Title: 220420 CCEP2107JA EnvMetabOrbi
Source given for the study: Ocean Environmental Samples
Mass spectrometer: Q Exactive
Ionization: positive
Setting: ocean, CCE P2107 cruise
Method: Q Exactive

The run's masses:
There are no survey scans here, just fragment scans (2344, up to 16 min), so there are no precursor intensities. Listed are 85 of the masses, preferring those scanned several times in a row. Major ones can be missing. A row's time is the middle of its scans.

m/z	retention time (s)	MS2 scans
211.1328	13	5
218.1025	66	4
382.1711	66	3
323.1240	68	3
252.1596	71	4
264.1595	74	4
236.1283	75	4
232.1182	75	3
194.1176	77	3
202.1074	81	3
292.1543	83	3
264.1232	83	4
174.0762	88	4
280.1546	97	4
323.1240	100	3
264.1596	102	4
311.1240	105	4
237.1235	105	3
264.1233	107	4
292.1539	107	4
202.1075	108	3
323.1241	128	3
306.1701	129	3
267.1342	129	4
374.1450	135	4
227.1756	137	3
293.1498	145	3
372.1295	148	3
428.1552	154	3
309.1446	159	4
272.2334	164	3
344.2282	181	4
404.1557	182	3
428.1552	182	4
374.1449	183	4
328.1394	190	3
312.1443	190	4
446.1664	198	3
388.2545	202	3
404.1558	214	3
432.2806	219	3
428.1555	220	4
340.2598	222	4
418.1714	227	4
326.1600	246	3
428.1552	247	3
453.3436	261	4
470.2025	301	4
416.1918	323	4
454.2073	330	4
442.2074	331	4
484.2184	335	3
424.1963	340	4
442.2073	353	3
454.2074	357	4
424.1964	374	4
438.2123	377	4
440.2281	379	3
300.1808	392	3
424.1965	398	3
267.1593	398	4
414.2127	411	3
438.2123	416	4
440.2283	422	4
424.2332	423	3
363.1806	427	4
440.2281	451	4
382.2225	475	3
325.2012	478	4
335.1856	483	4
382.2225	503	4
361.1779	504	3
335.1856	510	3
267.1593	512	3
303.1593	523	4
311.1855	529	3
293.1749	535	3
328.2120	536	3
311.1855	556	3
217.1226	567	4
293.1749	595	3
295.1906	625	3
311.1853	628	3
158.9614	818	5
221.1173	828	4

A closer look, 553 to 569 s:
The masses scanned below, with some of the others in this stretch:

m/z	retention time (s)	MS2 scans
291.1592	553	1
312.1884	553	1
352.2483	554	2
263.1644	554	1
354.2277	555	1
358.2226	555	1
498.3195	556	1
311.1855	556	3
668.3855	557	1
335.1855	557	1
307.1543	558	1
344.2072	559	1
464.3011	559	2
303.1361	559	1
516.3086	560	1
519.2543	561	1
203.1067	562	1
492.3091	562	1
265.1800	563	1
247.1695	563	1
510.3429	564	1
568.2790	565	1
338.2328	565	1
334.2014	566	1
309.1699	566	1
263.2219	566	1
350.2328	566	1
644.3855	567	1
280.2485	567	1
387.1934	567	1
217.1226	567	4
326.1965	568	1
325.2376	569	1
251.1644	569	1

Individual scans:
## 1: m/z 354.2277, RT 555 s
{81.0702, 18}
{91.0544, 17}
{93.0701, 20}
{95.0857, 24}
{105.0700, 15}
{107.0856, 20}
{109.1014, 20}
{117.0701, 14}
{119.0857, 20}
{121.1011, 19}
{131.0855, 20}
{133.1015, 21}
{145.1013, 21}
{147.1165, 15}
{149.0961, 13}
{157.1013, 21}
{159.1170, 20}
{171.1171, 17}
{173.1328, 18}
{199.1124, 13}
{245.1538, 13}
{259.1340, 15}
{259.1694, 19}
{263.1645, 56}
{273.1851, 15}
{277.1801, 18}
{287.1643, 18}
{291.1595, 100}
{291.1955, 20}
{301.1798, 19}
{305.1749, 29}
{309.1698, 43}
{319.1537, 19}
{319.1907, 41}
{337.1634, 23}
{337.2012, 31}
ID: C19H32NO5+; most likely C19H28O5 as [M+NH4]+. No structure assigned.
Fragment ions: 81.0702 C6H9+; 91.0544 C7H7+; 93.0701 C7H9+; 95.0857 C7H11+; 105.0700 C8H9+; 107.0856 C8H11+; 109.1014 C8H13+; 117.0701 C9H9+; 119.0857 C9H11+; 121.1011 C9H13+; 131.0855 C10H11+; 133.1015 C10H13+; 145.1013 C11H13+; 147.1165 C11H15+; 149.0961 C10H13O+; 157.1013 C12H13+; 159.1170 C12H15+; 171.1171 C13H15+; 173.1328 C13H17+; 245.1538 C16H21O2+; 259.1340 C16H19O3+; 259.1694 C17H23O2+; 263.1645 C16H23O3+; 273.1851 C18H25O2+; 277.1801 C17H25O3+; 287.1643 C18H23O3+; 291.1595 C17H23O4+; 291.1955 C18H27O3+; 301.1798 C19H25O3+; 305.1749 C18H25O4+; 309.1698 C17H25O5+; 319.1907 C19H27O4+; 337.2012 C19H29O5+

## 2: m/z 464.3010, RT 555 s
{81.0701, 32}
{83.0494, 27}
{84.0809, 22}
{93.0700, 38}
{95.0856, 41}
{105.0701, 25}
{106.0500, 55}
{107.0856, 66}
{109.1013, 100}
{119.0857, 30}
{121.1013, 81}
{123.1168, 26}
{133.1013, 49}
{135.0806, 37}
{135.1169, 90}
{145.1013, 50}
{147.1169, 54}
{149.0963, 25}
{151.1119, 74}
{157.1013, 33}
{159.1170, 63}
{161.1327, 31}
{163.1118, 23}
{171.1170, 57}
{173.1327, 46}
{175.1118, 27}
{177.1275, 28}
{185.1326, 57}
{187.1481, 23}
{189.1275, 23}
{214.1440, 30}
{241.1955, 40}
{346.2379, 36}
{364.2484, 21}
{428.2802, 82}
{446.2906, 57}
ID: The ion is C26H42NO6+.
Fragment ions: 81.0701 C6H9+; 83.0494 C5H7O+; 84.0809 C5H10N+; 93.0700 C7H9+; 95.0856 C7H11+; 105.0701 C8H9+; 106.0500 C3H8NO3+; 107.0856 C8H11+; 109.1013 C8H13+; 119.0857 C9H11+; 121.1013 C9H13+; 123.1168 C9H15+; 133.1013 C10H13+; 135.0806 C9H11O+; 135.1169 C10H15+; 145.1013 C11H13+; 147.1169 C11H15+; 149.0963 C10H13O+; 151.1119 C10H15O+; 157.1013 C12H13+; 159.1170 C12H15+; 161.1327 C12H17+; 163.1118 C11H15O+; 171.1170 C13H15+; 173.1327 C13H17+; 175.1118 C12H15O+; 177.1275 C12H17O+; 185.1326 C14H17+; 187.1481 C14H19+; 189.1275 C13H17O+; 214.1440 C11H20NO3+; 241.1955 C18H25+; 346.2379 C21H32NO3+; 364.2484 C21H34NO4+; 428.2802 C26H38NO4+; 446.2906 C26H40NO5+

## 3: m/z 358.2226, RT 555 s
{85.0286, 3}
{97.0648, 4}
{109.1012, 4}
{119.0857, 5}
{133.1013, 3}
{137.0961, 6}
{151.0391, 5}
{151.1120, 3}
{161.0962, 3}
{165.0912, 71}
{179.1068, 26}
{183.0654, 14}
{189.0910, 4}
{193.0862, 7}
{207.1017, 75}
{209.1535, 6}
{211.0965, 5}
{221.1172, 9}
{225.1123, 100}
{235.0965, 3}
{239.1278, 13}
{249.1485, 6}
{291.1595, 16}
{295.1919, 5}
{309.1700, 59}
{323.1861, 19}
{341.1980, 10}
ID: C18H32NO6+; most likely C18H28O6 as [M+NH4]+. No structure assigned.
Fragment ions: 119.0857 C9H11+; 137.0961 C9H13O+; 151.0391 C8H7O3+; 165.0912 C10H13O2+; 179.1068 C11H15O2+; 183.0654 C9H11O4+; 193.0862 C11H13O3+; 209.1535 C13H21O2+; 211.0965 C11H15O4+; 225.1123 C12H17O4+; 239.1278 C13H19O4+; 249.1485 C15H21O3+; 291.1595 C17H23O4+; 309.1700 C17H25O5+; 323.1861 C18H27O5+

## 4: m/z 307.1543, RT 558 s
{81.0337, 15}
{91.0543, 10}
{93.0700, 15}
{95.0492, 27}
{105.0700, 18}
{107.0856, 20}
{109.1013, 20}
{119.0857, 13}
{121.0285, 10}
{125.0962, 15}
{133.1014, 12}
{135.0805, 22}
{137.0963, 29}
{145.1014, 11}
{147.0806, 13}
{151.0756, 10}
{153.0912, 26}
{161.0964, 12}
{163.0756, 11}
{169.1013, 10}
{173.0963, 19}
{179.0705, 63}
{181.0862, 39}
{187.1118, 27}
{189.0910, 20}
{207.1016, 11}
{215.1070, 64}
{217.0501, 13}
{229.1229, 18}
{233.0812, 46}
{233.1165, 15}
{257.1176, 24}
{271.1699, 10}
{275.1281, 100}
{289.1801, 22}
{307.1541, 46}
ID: C17H23O5+; most likely C17H22O5 as [M+H]+. No structure assigned.
Fragment ions: 81.0337 C5H5O+; 91.0543 C7H7+; 93.0700 C7H9+; 95.0492 C6H7O+; 105.0700 C8H9+; 107.0856 C8H11+; 109.1013 C8H13+; 119.0857 C9H11+; 121.0285 C7H5O2+; 125.0962 C8H13O+; 133.1014 C10H13+; 135.0805 C9H11O+; 137.0963 C9H13O+; 145.1014 C11H13+; 147.0806 C10H11O+; 151.0756 C9H11O2+; 153.0912 C9H13O2+; 161.0964 C11H13O+; 163.0756 C10H11O2+; 169.1013 C13H13+; 173.0963 C12H13O+; 179.0705 C10H11O3+; 181.0862 C10H13O3+; 187.1118 C13H15O+; 189.0910 C12H13O2+; 207.1016 C12H15O3+; 215.1070 C14H15O2+; 229.1229 C15H17O2+; 233.0812 C13H13O4+; 233.1165 C14H17O3+; 257.1176 C16H17O3+; 275.1281 C16H19O4+; 307.1541 C17H23O5+ (precursor)

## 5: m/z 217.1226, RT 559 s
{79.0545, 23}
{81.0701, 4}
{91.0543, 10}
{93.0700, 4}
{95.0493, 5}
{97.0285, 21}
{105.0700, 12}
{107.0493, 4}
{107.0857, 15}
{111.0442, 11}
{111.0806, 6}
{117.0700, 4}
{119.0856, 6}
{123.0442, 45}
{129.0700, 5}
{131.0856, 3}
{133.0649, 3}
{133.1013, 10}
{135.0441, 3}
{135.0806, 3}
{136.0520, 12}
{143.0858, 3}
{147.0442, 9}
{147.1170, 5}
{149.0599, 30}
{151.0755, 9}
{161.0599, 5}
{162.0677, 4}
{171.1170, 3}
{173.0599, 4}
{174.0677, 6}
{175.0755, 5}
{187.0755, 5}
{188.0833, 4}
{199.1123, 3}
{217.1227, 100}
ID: The ion is C14H17O2+.
Fragment ions: 79.0545 C6H7+; 81.0701 C6H9+; 91.0543 C7H7+; 93.0700 C7H9+; 95.0493 C6H7O+; 97.0285 C5H5O2+; 105.0700 C8H9+; 107.0493 C7H7O+; 107.0857 C8H11+; 111.0442 C6H7O2+; 111.0806 C7H11O+; 117.0700 C9H9+; 119.0856 C9H11+; 123.0442 C7H7O2+; 129.0700 C10H9+; 131.0856 C10H11+; 133.0649 C9H9O+; 133.1013 C10H13+; 135.0441 C8H7O2+; 135.0806 C9H11O+; 136.0520 C8H8O2+•; 143.0858 C11H11+; 147.0442 C9H7O2+; 147.1170 C11H15+; 149.0599 C9H9O2+; 151.0755 C9H11O2+; 161.0599 C10H9O2+; 171.1170 C13H15+; 173.0599 C11H9O2+; 174.0677 C11H10O2+•; 175.0755 C11H11O2+; 187.0755 C12H11O2+; 199.1123 C14H15O+; 217.1227 C14H17O2+ (precursor)

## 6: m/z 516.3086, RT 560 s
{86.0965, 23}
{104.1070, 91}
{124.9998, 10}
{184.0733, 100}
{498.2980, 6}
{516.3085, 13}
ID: LPC 18:4, C26H46NO7P, [M+H]+; lysophosphatidylcholine by its class-specific fragments. Double-bond position and branching are not determined.
Fragment ions: 86.0965 C5H12N+; 104.1070 C5H14NO+; 124.9998 C2H6O4P+; 184.0733 C5H15NO4P+; 498.2980 C26H45NO6P+; 516.3085 C26H47NO7P+ (precursor)

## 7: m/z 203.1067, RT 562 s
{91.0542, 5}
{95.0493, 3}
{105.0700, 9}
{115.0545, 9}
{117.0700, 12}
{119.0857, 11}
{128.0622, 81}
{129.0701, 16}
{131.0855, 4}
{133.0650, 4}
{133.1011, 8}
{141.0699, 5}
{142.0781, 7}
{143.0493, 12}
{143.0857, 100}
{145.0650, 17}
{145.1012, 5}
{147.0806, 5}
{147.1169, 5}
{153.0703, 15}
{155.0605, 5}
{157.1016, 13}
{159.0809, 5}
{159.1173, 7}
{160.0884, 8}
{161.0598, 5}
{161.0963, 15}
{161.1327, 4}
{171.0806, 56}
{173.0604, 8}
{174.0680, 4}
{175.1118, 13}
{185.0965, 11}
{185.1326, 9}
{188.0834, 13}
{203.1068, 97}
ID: The ion is C13H15O2+.
Fragment ions: 91.0542 C7H7+; 105.0700 C8H9+; 115.0545 C9H7+; 117.0700 C9H9+; 119.0857 C9H11+; 128.0622 C10H8+•; 129.0701 C10H9+; 133.0650 C9H9O+; 133.1011 C10H13+; 141.0699 C11H9+; 143.0493 C10H7O+; 143.0857 C11H11+; 145.0650 C10H9O+; 145.1012 C11H13+; 147.0806 C10H11O+; 147.1169 C11H15+; 153.0703 C12H9+; 157.1016 C12H13+; 159.0809 C11H11O+; 159.1173 C12H15+; 161.0598 C10H9O2+; 161.0963 C11H13O+; 171.0806 C12H11O+; 173.0604 C11H9O2+; 175.1118 C12H15O+; 185.0965 C13H13O+; 188.0834 C12H12O2+•; 203.1068 C13H15O2+ (precursor)

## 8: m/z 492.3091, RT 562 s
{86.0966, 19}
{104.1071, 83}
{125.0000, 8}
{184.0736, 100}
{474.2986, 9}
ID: Lipid: LPC 16:2 (C24H46NO7P, [M+H]+).
Fragment ions: 86.0966 C5H12N+; 104.1071 C5H14NO+; 125.0000 C2H6O4P+; 184.0736 C5H15NO4P+; 474.2986 C24H45NO6P+

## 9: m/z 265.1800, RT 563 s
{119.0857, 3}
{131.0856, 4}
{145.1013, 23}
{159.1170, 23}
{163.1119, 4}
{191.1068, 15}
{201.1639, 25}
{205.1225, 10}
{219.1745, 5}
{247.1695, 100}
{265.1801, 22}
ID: The ion is C16H25O3+.
Fragment ions: 131.0856 C10H11+; 145.1013 C11H13+; 159.1170 C12H15+; 191.1068 C12H15O2+; 201.1639 C15H21+; 205.1225 C13H17O2+; 219.1745 C15H23O+; 247.1695 C16H23O2+; 265.1801 C16H25O3+ (precursor)

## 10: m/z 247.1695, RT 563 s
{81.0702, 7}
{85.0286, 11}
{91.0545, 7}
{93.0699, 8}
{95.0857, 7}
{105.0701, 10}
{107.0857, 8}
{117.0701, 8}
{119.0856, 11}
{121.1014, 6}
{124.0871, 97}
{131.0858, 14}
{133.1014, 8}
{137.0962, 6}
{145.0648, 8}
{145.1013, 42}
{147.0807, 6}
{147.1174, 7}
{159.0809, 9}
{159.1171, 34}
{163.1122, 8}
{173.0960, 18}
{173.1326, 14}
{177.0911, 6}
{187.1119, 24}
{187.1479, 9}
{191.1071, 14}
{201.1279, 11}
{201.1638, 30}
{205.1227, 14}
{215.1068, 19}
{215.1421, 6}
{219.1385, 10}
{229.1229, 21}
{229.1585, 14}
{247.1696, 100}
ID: The ion is C16H23O2+.
Fragment ions: 81.0702 C6H9+; 85.0286 C4H5O2+; 91.0545 C7H7+; 93.0699 C7H9+; 95.0857 C7H11+; 105.0701 C8H9+; 107.0857 C8H11+; 117.0701 C9H9+; 119.0856 C9H11+; 121.1014 C9H13+; 131.0858 C10H11+; 133.1014 C10H13+; 137.0962 C9H13O+; 145.0648 C10H9O+; 145.1013 C11H13+; 147.0807 C10H11O+; 147.1174 C11H15+; 159.0809 C11H11O+; 159.1171 C12H15+; 163.1122 C11H15O+; 173.0960 C12H13O+; 173.1326 C13H17+; 177.0911 C11H13O2+; 187.1119 C13H15O+; 187.1479 C14H19+; 191.1071 C12H15O2+; 201.1279 C14H17O+; 201.1638 C15H21+; 205.1227 C13H17O2+; 219.1385 C14H19O2+; 229.1585 C16H21O+; 247.1696 C16H23O2+ (precursor)

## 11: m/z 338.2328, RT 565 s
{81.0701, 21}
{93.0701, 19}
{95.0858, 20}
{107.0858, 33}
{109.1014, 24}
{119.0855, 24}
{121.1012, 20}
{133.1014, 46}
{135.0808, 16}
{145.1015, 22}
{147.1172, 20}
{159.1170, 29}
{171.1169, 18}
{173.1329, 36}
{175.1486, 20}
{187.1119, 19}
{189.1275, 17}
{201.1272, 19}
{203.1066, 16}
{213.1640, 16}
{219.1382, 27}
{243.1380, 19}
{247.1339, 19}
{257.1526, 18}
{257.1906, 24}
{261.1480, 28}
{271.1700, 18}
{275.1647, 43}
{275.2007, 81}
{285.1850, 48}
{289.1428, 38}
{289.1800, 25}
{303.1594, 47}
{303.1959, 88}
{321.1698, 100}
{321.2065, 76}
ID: C19H32NO4+; most likely C19H28O4 as [M+NH4]+. No structure assigned.
Fragment ions: 81.0701 C6H9+; 93.0701 C7H9+; 95.0858 C7H11+; 107.0858 C8H11+; 109.1014 C8H13+; 119.0855 C9H11+; 121.1012 C9H13+; 133.1014 C10H13+; 135.0808 C9H11O+; 145.1015 C11H13+; 147.1172 C11H15+; 159.1170 C12H15+; 171.1169 C13H15+; 173.1329 C13H17+; 175.1486 C13H19+; 189.1275 C13H17O+; 213.1640 C16H21+; 219.1382 C14H19O2+; 243.1380 C16H19O2+; 257.1906 C18H25O+; 261.1480 C16H21O3+; 271.1700 C18H23O2+; 275.1647 C17H23O3+; 275.2007 C18H27O2+; 285.1850 C19H25O2+; 289.1800 C18H25O3+; 303.1959 C19H27O3+; 321.2065 C19H29O4+

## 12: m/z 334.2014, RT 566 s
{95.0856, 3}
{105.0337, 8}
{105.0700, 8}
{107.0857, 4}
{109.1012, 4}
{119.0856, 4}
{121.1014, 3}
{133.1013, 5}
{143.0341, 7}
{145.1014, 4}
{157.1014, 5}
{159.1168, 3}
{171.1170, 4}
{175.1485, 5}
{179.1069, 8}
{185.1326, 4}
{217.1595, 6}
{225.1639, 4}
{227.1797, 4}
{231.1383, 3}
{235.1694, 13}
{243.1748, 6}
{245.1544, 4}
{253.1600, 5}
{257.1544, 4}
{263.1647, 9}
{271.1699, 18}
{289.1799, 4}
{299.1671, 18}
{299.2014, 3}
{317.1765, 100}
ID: C19H28NO4+; most likely C19H24O4 as [M+NH4]+. No structure assigned.

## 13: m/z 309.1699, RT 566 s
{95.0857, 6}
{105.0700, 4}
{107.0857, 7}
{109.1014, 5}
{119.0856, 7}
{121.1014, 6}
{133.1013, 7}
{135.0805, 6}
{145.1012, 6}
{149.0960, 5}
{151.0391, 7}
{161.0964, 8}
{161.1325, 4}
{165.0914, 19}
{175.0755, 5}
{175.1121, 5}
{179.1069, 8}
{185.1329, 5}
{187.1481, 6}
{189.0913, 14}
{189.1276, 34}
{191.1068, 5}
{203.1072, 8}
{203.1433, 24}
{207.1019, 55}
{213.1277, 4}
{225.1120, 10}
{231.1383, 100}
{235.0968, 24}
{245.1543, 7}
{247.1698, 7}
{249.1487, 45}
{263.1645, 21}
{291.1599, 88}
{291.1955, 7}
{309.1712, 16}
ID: The ion is C17H25O5+.
Fragment ions: 95.0857 C7H11+; 105.0700 C8H9+; 107.0857 C8H11+; 109.1014 C8H13+; 119.0856 C9H11+; 121.1014 C9H13+; 133.1013 C10H13+; 135.0805 C9H11O+; 145.1012 C11H13+; 149.0960 C10H13O+; 151.0391 C8H7O3+; 161.0964 C11H13O+; 161.1325 C12H17+; 165.0914 C10H13O2+; 175.0755 C11H11O2+; 175.1121 C12H15O+; 179.1069 C11H15O2+; 185.1329 C14H17+; 187.1481 C14H19+; 189.0913 C12H13O2+; 189.1276 C13H17O+; 191.1068 C12H15O2+; 203.1072 C13H15O2+; 203.1433 C14H19O+; 207.1019 C12H15O3+; 213.1277 C15H17O+; 225.1120 C12H17O4+; 231.1383 C15H19O2+; 235.0968 C13H15O4+; 245.1543 C16H21O2+; 247.1698 C16H23O2+; 249.1487 C15H21O3+; 263.1645 C16H23O3+; 291.1599 C17H23O4+; 309.1712 C17H25O5+ (precursor)

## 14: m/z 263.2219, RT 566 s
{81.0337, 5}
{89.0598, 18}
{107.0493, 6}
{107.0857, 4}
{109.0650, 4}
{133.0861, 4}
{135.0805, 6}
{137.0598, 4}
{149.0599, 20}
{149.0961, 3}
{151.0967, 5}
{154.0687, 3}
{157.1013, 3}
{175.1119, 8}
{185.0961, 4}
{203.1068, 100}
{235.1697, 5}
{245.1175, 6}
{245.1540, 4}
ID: The ion is C14H31O4+. A better scan would help confirm this. Much of the strong signal is not assigned to this ion.

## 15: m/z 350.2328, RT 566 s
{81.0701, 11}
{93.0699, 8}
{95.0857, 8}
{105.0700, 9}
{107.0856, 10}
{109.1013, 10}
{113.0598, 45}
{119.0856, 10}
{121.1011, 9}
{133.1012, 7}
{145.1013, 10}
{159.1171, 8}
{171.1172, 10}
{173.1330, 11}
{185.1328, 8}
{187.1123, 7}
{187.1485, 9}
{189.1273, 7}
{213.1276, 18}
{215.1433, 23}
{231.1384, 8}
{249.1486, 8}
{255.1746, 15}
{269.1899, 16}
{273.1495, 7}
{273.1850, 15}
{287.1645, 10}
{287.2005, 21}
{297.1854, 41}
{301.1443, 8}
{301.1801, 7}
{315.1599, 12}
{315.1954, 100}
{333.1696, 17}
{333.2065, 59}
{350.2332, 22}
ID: C20H32NO4+; most likely C20H28O4 as [M+NH4]+. No structure assigned.
Fragment ions: 81.0701 C6H9+; 93.0699 C7H9+; 95.0857 C7H11+; 105.0700 C8H9+; 107.0856 C8H11+; 109.1013 C8H13+; 113.0598 C6H9O2+; 119.0856 C9H11+; 121.1011 C9H13+; 133.1012 C10H13+; 145.1013 C11H13+; 159.1171 C12H15+; 171.1172 C13H15+; 173.1330 C13H17+; 185.1328 C14H17+; 187.1123 C13H15O+; 187.1485 C14H19+; 189.1273 C13H17O+; 215.1433 C15H19O+; 231.1384 C15H19O2+; 249.1486 C15H21O3+; 255.1746 C18H23O+; 269.1899 C19H25O+; 273.1495 C17H21O3+; 273.1850 C18H25O2+; 287.1645 C18H23O3+; 287.2005 C19H27O2+; 297.1854 C20H25O2+; 301.1801 C19H25O3+; 315.1954 C20H27O3+; 333.2065 C20H29O4+; 350.2332 C20H32NO4+ (precursor)

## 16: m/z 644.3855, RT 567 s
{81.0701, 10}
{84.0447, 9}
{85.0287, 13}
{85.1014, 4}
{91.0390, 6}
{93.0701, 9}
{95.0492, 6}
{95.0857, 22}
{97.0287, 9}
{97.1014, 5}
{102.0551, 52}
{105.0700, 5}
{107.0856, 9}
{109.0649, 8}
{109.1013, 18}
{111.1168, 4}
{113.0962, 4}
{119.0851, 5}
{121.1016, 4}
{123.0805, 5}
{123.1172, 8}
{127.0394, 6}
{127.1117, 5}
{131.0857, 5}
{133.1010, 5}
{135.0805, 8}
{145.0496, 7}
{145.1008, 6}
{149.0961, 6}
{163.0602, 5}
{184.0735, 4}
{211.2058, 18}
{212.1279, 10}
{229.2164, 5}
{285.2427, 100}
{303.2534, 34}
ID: The ion is C29H58NO14+. Class: Glycerolipids.
Fragment ions: 81.0701 C6H9+; 85.0287 C4H5O2+; 85.1014 C6H13+; 91.0390 C3H7O3+; 93.0701 C7H9+; 95.0492 C6H7O+; 95.0857 C7H11+; 97.0287 C5H5O2+; 97.1014 C7H13+; 105.0700 C8H9+; 107.0856 C8H11+; 109.0649 C7H9O+; 109.1013 C8H13+; 111.1168 C8H15+; 119.0851 C9H11+; 121.1016 C9H13+; 123.0805 C8H11O+; 123.1172 C9H15+; 127.0394 C6H7O3+; 127.1117 C8H15O+; 131.0857 C10H11+; 133.1010 C10H13+; 135.0805 C9H11O+; 145.0496 C6H9O4+; 145.1008 C11H13+; 149.0961 C10H13O+; 163.0602 C6H11O5+; 211.2058 C14H27O+; 212.1279 C11H18NO3+; 229.2164 C14H29O2+; 285.2427 C17H33O3+; 303.2534 C17H35O4+

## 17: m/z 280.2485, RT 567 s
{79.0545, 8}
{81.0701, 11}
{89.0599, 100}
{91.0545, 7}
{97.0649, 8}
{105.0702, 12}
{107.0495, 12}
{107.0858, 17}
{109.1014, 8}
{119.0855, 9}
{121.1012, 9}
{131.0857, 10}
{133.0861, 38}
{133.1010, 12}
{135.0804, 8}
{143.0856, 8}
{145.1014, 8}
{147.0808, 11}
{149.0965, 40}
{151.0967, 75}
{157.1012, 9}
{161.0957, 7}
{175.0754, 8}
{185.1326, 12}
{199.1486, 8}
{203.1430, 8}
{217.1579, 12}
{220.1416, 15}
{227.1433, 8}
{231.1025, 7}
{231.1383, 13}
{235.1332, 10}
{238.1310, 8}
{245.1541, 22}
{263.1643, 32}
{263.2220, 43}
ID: Ion formula probably C14H34NO4+.
Fragment ions: 79.0545 C6H7+; 81.0701 C6H9+; 91.0545 C7H7+; 97.0649 C6H9O+; 105.0702 C8H9+; 107.0858 C8H11+; 109.1014 C8H13+; 119.0855 C9H11+; 121.1012 C9H13+; 133.1010 C10H13+; 151.0967 C6H15O4+; 263.2220 C14H31O4+

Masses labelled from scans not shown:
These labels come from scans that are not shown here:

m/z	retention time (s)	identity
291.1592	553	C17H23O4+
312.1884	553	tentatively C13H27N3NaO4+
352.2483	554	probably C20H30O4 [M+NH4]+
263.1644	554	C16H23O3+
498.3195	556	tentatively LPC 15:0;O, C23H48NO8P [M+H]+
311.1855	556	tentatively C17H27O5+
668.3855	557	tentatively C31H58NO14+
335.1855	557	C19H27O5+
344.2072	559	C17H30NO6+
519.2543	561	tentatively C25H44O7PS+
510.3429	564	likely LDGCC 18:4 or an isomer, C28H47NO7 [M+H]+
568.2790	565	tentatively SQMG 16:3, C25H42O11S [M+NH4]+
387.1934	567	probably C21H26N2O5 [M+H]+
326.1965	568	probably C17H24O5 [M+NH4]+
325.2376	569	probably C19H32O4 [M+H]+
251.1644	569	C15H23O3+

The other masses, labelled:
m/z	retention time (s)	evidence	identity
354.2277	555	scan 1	probably C19H28O5 [M+NH4]+
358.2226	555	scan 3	probably C18H28O6 [M+NH4]+
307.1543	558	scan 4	probably C17H22O5 [M+H]+
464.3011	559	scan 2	C26H42NO6+
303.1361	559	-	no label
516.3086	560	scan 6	LPC 18:4, C26H46NO7P [M+H]+
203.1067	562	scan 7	C13H15O2+
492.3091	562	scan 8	LPC 16:2, C24H46NO7P [M+H]+
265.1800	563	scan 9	C16H25O3+
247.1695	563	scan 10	C16H23O2+
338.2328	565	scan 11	probably C19H28O4 [M+NH4]+
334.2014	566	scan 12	probably C19H24O4 [M+NH4]+
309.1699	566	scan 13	C17H25O5+
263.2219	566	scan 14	probably C14H31O4+ (the spectrum may be mixed)
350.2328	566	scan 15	probably C20H28O4 [M+NH4]+
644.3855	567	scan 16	C29H58NO14+
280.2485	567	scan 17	tentatively C14H34NO4+
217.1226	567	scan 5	C14H17O2+